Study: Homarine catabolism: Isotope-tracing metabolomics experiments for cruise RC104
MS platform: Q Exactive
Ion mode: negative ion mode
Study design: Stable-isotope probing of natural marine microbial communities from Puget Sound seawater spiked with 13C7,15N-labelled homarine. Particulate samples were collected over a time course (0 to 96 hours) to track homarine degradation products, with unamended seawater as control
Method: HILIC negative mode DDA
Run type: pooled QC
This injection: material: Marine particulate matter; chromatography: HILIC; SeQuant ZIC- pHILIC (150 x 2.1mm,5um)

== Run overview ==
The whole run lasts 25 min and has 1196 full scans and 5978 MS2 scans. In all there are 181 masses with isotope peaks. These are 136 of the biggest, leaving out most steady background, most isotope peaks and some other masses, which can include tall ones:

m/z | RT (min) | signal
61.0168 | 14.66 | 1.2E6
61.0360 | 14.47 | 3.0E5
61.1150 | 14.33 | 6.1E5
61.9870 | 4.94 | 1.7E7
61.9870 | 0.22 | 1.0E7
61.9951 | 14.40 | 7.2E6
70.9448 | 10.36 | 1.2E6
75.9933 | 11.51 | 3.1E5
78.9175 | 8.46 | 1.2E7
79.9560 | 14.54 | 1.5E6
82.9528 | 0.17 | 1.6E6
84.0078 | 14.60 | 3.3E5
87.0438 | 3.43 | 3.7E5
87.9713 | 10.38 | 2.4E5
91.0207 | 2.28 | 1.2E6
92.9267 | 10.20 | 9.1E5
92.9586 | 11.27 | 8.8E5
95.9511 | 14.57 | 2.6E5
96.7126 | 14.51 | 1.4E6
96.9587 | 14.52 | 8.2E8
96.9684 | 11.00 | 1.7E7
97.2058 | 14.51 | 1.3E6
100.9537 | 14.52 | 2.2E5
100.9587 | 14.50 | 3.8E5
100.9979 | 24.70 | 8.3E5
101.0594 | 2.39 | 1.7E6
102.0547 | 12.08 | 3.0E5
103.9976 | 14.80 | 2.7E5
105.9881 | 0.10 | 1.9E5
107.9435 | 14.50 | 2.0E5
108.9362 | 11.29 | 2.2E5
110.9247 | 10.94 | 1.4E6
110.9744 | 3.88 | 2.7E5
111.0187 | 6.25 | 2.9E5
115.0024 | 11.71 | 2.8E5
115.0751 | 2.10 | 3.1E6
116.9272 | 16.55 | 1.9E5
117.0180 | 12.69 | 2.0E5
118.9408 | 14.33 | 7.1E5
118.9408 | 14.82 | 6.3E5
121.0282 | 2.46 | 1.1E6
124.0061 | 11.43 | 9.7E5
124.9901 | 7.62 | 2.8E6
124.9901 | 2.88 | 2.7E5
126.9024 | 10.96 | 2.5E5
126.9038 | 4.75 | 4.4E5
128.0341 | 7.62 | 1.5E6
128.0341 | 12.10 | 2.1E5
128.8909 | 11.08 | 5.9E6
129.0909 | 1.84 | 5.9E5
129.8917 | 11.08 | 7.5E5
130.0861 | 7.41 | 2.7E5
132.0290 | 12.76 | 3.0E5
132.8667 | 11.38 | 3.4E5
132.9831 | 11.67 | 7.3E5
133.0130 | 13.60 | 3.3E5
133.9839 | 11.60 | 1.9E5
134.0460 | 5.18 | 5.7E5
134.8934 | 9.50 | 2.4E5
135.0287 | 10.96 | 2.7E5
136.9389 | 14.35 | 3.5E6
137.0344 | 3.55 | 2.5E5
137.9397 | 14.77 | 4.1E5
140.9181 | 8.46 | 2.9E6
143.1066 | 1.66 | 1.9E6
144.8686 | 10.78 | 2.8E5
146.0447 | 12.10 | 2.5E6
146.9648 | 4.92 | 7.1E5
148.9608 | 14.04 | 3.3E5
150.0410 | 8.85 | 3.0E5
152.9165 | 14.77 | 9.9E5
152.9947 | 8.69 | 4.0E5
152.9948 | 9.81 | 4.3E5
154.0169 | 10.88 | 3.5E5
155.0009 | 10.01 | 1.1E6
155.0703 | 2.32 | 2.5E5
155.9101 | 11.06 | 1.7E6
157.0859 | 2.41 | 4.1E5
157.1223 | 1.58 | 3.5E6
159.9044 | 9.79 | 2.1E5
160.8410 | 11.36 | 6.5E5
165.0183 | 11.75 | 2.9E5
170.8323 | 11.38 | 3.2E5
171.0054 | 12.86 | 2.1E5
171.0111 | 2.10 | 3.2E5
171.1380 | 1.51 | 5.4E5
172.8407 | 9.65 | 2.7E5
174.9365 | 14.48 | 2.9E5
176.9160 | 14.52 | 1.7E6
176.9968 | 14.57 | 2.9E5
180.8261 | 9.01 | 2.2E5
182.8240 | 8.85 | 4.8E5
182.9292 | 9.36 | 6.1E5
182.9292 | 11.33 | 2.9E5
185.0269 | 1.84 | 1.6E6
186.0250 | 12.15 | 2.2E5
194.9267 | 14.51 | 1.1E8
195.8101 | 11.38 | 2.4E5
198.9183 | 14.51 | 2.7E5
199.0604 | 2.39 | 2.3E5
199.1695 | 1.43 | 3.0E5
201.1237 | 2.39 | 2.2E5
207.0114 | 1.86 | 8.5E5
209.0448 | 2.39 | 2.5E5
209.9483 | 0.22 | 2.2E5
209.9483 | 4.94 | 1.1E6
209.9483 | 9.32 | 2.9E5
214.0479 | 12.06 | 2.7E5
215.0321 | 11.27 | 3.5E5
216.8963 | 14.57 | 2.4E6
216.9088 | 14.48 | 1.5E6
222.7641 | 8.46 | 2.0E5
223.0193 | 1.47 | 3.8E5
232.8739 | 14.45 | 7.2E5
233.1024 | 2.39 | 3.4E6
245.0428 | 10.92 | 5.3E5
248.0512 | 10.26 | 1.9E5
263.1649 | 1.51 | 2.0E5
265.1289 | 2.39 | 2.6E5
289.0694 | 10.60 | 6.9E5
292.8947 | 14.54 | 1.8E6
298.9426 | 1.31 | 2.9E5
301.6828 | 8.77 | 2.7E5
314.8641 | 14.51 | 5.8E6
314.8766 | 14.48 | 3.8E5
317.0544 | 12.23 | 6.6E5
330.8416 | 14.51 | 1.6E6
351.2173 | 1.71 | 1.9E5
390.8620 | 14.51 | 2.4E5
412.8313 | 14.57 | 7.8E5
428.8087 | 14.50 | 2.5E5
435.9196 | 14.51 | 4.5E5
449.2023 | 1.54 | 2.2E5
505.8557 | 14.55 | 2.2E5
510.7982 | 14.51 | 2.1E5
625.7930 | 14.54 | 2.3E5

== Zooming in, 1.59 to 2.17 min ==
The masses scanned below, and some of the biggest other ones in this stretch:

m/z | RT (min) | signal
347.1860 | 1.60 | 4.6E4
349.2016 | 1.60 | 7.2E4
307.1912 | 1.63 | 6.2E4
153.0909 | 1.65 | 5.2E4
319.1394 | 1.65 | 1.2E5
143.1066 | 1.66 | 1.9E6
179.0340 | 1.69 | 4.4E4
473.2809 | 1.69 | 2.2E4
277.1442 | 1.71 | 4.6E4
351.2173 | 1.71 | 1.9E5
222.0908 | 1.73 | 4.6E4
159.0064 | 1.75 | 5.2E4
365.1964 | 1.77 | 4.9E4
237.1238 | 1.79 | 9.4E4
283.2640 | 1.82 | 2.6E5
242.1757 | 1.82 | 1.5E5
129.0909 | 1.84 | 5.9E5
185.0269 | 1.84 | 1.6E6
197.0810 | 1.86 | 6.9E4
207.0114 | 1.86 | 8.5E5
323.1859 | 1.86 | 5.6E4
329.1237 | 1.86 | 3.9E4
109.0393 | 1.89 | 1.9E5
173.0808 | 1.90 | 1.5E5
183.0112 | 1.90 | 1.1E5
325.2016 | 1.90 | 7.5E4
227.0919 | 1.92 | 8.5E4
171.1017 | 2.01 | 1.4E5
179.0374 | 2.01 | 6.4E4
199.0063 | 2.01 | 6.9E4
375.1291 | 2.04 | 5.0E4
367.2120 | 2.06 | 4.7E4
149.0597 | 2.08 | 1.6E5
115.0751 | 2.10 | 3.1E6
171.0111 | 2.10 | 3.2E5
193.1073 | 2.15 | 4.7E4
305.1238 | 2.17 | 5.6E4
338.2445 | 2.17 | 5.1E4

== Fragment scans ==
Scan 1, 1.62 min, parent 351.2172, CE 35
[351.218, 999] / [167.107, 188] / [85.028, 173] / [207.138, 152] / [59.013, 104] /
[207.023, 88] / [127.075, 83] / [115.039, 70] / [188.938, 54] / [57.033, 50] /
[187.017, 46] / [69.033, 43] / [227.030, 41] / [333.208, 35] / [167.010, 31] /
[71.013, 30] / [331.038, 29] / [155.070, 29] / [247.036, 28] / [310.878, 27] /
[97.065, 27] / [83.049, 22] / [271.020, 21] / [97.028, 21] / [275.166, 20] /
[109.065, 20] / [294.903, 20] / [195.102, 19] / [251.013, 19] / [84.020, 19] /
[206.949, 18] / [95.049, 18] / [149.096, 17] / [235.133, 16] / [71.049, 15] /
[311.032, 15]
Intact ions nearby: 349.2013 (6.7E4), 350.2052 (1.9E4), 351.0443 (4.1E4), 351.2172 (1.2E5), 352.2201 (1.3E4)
C20H31O5-; most likely C20H32O5 as [M-H]-. No structure assigned.

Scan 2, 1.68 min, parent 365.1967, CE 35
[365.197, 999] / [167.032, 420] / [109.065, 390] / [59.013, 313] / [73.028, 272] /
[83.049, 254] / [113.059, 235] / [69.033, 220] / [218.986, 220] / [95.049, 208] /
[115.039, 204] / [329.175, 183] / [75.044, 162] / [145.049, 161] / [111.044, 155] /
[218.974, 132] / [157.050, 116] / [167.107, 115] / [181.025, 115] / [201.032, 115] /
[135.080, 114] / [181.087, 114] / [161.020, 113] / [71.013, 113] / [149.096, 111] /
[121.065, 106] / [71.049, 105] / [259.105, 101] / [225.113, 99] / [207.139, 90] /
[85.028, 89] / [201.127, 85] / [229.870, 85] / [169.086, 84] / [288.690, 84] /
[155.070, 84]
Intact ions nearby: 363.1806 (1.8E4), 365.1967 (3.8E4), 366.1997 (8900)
Tentative composition C20H29O6-.

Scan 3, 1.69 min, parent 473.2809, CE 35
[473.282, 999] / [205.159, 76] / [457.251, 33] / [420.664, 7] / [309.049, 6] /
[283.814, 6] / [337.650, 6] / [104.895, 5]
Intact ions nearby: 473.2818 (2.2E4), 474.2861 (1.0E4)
Tentative composition C28H42O4P-. This scan alone may not settle the call. Estimated probability 0.76.
Structure candidates for C28H43O4P [M-H]-, most likely first: bis(3,5-ditert-butyl-4-hydroxyphenyl)phosphinic acid, CC(C)(C)c1cc(P(=O)(O)c2cc(C(C)(C)C)c(O)c(C(C)(C)C)c2)cc(C(C)(C)C)c1O: 23%; bis(2,4-ditert-butylphenyl) hydrogen phosphate, CC(C)(C)c1ccc(OP(=O)(O)Oc2ccc(C(C)(C)C)cc2C(C)(C)C)c(C(C)(C)C)c1: 10%; CC(C)(C)CC(C)(C)c1ccc(OP(=O)(O)Oc2ccc(C(C)(C)CC(C)(C)C)cc2)cc1: 4%; other: 63%
Peaks: 473.282 C28H42O4P- precursor; 457.251 C27H38O4P-; 205.159 C14H21O-

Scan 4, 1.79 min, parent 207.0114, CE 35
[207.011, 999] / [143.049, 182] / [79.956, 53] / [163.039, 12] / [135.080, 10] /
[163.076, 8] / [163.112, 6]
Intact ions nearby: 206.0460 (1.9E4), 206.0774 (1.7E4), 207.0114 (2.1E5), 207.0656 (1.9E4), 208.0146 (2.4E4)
[M-H]- of C10H8O3S; best candidate, uncertain: 2-Naphthalenesulfonic acid, O=S(=O)(O)c1ccc2ccccc2c1.

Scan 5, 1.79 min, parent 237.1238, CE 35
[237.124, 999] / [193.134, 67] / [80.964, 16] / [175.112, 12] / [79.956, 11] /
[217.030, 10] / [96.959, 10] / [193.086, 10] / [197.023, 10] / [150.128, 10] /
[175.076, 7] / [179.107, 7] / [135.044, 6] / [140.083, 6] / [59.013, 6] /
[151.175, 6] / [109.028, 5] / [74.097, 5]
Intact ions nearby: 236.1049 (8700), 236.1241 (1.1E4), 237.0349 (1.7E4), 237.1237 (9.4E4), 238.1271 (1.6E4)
Ion formula C12H17N2O3-; adduct and structure open. This scan alone may not settle the call.

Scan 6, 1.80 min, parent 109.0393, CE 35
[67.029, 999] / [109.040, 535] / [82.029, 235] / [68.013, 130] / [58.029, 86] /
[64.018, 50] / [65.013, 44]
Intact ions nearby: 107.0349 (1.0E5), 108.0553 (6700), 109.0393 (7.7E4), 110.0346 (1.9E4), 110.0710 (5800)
Losses from the precursor: HCN to 82.029, C2H2O to 67.029. No formula scored well. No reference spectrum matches.

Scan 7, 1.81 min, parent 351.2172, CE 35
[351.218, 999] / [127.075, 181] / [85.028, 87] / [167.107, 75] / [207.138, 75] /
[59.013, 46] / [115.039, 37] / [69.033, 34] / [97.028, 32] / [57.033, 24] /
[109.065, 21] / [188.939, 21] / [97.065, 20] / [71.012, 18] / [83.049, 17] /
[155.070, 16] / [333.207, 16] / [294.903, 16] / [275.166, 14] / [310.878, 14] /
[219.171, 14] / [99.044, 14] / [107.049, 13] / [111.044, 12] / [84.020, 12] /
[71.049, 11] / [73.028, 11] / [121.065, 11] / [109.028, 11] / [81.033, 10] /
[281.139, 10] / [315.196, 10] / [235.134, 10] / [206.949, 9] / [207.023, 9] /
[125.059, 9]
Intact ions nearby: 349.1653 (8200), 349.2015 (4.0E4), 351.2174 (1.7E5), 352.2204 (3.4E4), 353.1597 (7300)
C20H31O5-; most likely C20H32O5 as [M-H]-. No structure assigned.

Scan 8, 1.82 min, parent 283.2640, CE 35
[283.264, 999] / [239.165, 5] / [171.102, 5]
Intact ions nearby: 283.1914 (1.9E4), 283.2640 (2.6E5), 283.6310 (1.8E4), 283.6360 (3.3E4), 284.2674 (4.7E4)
Ion formula C18H35O2-; adduct and structure open. This scan alone may not settle the call.

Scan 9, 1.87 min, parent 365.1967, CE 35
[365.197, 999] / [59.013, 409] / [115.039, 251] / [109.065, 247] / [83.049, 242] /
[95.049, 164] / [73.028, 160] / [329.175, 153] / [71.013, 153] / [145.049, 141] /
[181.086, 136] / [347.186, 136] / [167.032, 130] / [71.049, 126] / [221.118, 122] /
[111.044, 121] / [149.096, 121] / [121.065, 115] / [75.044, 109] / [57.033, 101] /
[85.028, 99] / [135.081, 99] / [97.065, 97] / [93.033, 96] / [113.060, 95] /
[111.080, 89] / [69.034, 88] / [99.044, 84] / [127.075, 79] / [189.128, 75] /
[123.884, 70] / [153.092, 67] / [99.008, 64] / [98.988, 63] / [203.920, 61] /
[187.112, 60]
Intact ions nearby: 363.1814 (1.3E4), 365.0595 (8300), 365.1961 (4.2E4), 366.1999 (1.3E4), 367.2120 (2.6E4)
Ion formula C20H29O6-; adduct and structure open. This scan alone may not settle the call.

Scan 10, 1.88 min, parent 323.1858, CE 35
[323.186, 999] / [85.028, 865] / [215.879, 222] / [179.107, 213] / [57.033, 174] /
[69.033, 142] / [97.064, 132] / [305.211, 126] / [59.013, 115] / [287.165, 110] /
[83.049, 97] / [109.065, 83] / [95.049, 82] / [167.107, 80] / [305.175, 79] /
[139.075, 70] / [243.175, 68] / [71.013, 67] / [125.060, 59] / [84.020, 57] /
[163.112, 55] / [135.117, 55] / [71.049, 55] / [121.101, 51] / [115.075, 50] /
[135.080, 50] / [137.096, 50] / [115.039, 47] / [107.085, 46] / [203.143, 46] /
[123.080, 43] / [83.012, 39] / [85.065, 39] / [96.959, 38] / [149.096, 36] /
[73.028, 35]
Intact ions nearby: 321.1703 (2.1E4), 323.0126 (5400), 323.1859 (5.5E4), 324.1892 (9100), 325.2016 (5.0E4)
Tentative composition C18H27O5-. This scan alone may not settle the call.

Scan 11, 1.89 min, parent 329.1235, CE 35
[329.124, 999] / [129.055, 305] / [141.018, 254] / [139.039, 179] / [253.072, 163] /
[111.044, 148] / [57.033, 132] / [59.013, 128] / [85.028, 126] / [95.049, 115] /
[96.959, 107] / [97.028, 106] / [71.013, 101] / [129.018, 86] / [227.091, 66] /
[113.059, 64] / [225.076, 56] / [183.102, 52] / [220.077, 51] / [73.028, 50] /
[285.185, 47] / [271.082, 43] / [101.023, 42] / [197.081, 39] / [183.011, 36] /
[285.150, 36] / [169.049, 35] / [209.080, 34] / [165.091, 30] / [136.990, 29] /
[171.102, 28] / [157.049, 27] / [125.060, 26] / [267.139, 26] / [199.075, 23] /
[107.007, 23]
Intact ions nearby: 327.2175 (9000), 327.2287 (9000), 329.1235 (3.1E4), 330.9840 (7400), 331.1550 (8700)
C15H21O8-; most likely C15H22O8 as [M-H]-. No structure assigned.

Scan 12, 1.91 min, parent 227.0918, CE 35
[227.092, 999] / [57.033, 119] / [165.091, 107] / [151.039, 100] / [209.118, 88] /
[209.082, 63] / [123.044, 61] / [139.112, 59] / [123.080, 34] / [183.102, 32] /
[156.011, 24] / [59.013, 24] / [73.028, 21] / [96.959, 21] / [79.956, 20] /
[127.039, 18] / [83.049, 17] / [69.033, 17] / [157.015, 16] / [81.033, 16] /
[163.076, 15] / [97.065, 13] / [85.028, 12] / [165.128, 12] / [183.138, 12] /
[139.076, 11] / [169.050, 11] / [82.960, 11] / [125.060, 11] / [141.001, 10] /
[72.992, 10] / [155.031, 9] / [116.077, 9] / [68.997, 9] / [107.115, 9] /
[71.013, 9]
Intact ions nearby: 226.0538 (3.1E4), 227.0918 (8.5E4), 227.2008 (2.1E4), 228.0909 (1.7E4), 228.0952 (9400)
Tentative composition C11H15O5-.

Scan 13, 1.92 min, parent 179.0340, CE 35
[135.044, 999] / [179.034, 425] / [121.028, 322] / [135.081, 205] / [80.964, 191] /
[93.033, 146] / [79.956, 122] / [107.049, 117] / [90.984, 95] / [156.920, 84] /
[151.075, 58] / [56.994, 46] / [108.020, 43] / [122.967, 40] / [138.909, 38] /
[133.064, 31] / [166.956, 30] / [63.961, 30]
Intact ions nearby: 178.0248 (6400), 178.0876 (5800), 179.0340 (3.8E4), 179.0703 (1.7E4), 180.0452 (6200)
Losses from the precursor: CO2 to 135.044, C3H2O3 to 93.033. No formula scored well. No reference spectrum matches.

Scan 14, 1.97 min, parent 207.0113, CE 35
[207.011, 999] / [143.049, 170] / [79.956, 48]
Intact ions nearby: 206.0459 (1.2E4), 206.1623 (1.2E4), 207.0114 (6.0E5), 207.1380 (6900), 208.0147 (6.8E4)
Ion formula C10H7O3S-; adduct and structure open. This scan alone may not settle the call.

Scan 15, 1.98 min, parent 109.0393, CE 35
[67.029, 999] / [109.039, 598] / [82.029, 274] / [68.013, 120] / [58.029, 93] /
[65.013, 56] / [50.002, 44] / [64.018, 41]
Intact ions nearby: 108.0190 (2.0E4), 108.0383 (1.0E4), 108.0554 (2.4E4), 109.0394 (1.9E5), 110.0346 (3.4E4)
Losses from the precursor: HCN to 82.029, C2H2O to 67.029. No formula scored well. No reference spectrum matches.

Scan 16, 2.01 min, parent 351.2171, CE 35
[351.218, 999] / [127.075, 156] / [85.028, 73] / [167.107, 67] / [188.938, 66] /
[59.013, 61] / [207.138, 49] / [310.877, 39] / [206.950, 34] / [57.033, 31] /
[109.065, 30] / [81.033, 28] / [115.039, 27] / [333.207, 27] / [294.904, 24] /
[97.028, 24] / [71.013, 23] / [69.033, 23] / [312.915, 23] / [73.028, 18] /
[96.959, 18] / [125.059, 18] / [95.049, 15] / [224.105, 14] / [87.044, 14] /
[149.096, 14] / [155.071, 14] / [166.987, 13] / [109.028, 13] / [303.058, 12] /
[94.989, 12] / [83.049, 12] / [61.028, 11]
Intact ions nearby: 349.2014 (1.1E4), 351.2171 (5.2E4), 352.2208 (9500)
C20H31O5-; most likely C20H32O5 as [M-H]-. No structure assigned.

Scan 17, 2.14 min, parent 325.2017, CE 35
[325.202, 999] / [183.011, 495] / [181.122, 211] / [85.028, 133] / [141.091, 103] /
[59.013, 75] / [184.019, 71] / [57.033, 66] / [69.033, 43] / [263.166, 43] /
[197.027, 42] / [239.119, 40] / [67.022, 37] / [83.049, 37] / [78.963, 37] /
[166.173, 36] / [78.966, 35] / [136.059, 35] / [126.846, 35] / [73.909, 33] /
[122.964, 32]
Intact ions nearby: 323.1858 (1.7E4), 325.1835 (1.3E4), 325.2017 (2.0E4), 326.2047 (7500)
Ion formula C18H29O5-; adduct and structure open. This scan alone may not settle the call.

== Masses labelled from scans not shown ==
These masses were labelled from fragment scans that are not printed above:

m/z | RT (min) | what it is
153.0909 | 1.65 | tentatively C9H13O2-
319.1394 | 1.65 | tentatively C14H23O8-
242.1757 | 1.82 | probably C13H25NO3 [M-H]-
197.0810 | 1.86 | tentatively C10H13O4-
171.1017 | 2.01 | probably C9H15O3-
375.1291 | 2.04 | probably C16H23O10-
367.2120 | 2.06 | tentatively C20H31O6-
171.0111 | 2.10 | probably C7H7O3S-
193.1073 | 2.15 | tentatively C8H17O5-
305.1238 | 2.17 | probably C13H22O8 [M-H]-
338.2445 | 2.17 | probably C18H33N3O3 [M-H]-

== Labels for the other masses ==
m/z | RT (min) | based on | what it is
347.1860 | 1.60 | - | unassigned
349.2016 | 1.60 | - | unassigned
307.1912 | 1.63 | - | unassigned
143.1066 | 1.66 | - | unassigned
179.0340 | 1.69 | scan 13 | unassigned
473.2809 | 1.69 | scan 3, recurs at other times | tentatively C28H42O4P- (perhaps background, or a peak's tail)
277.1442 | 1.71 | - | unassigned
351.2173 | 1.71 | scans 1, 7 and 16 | probably C20H32O5 [M-H]-
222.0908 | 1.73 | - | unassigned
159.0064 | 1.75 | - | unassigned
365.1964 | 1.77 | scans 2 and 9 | tentatively C20H29O6-
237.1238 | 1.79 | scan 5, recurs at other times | probably C12H17N2O3- (perhaps background, or a peak's tail)
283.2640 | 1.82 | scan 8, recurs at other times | probably C18H35O2- (perhaps background, or a peak's tail)
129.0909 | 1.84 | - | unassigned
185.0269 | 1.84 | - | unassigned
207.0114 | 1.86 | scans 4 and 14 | tentatively 2-Naphthalenesulfonic acid, C10H8O3S [M-H]-, usually a lab contaminant
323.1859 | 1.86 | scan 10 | tentatively C18H27O5-
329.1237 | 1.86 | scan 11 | probably C15H22O8 [M-H]-
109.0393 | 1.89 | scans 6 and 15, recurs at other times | unassigned (perhaps background, or a peak's tail)
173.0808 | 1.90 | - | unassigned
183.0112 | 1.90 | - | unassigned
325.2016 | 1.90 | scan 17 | probably C18H29O5-
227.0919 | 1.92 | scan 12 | tentatively C11H15O5-
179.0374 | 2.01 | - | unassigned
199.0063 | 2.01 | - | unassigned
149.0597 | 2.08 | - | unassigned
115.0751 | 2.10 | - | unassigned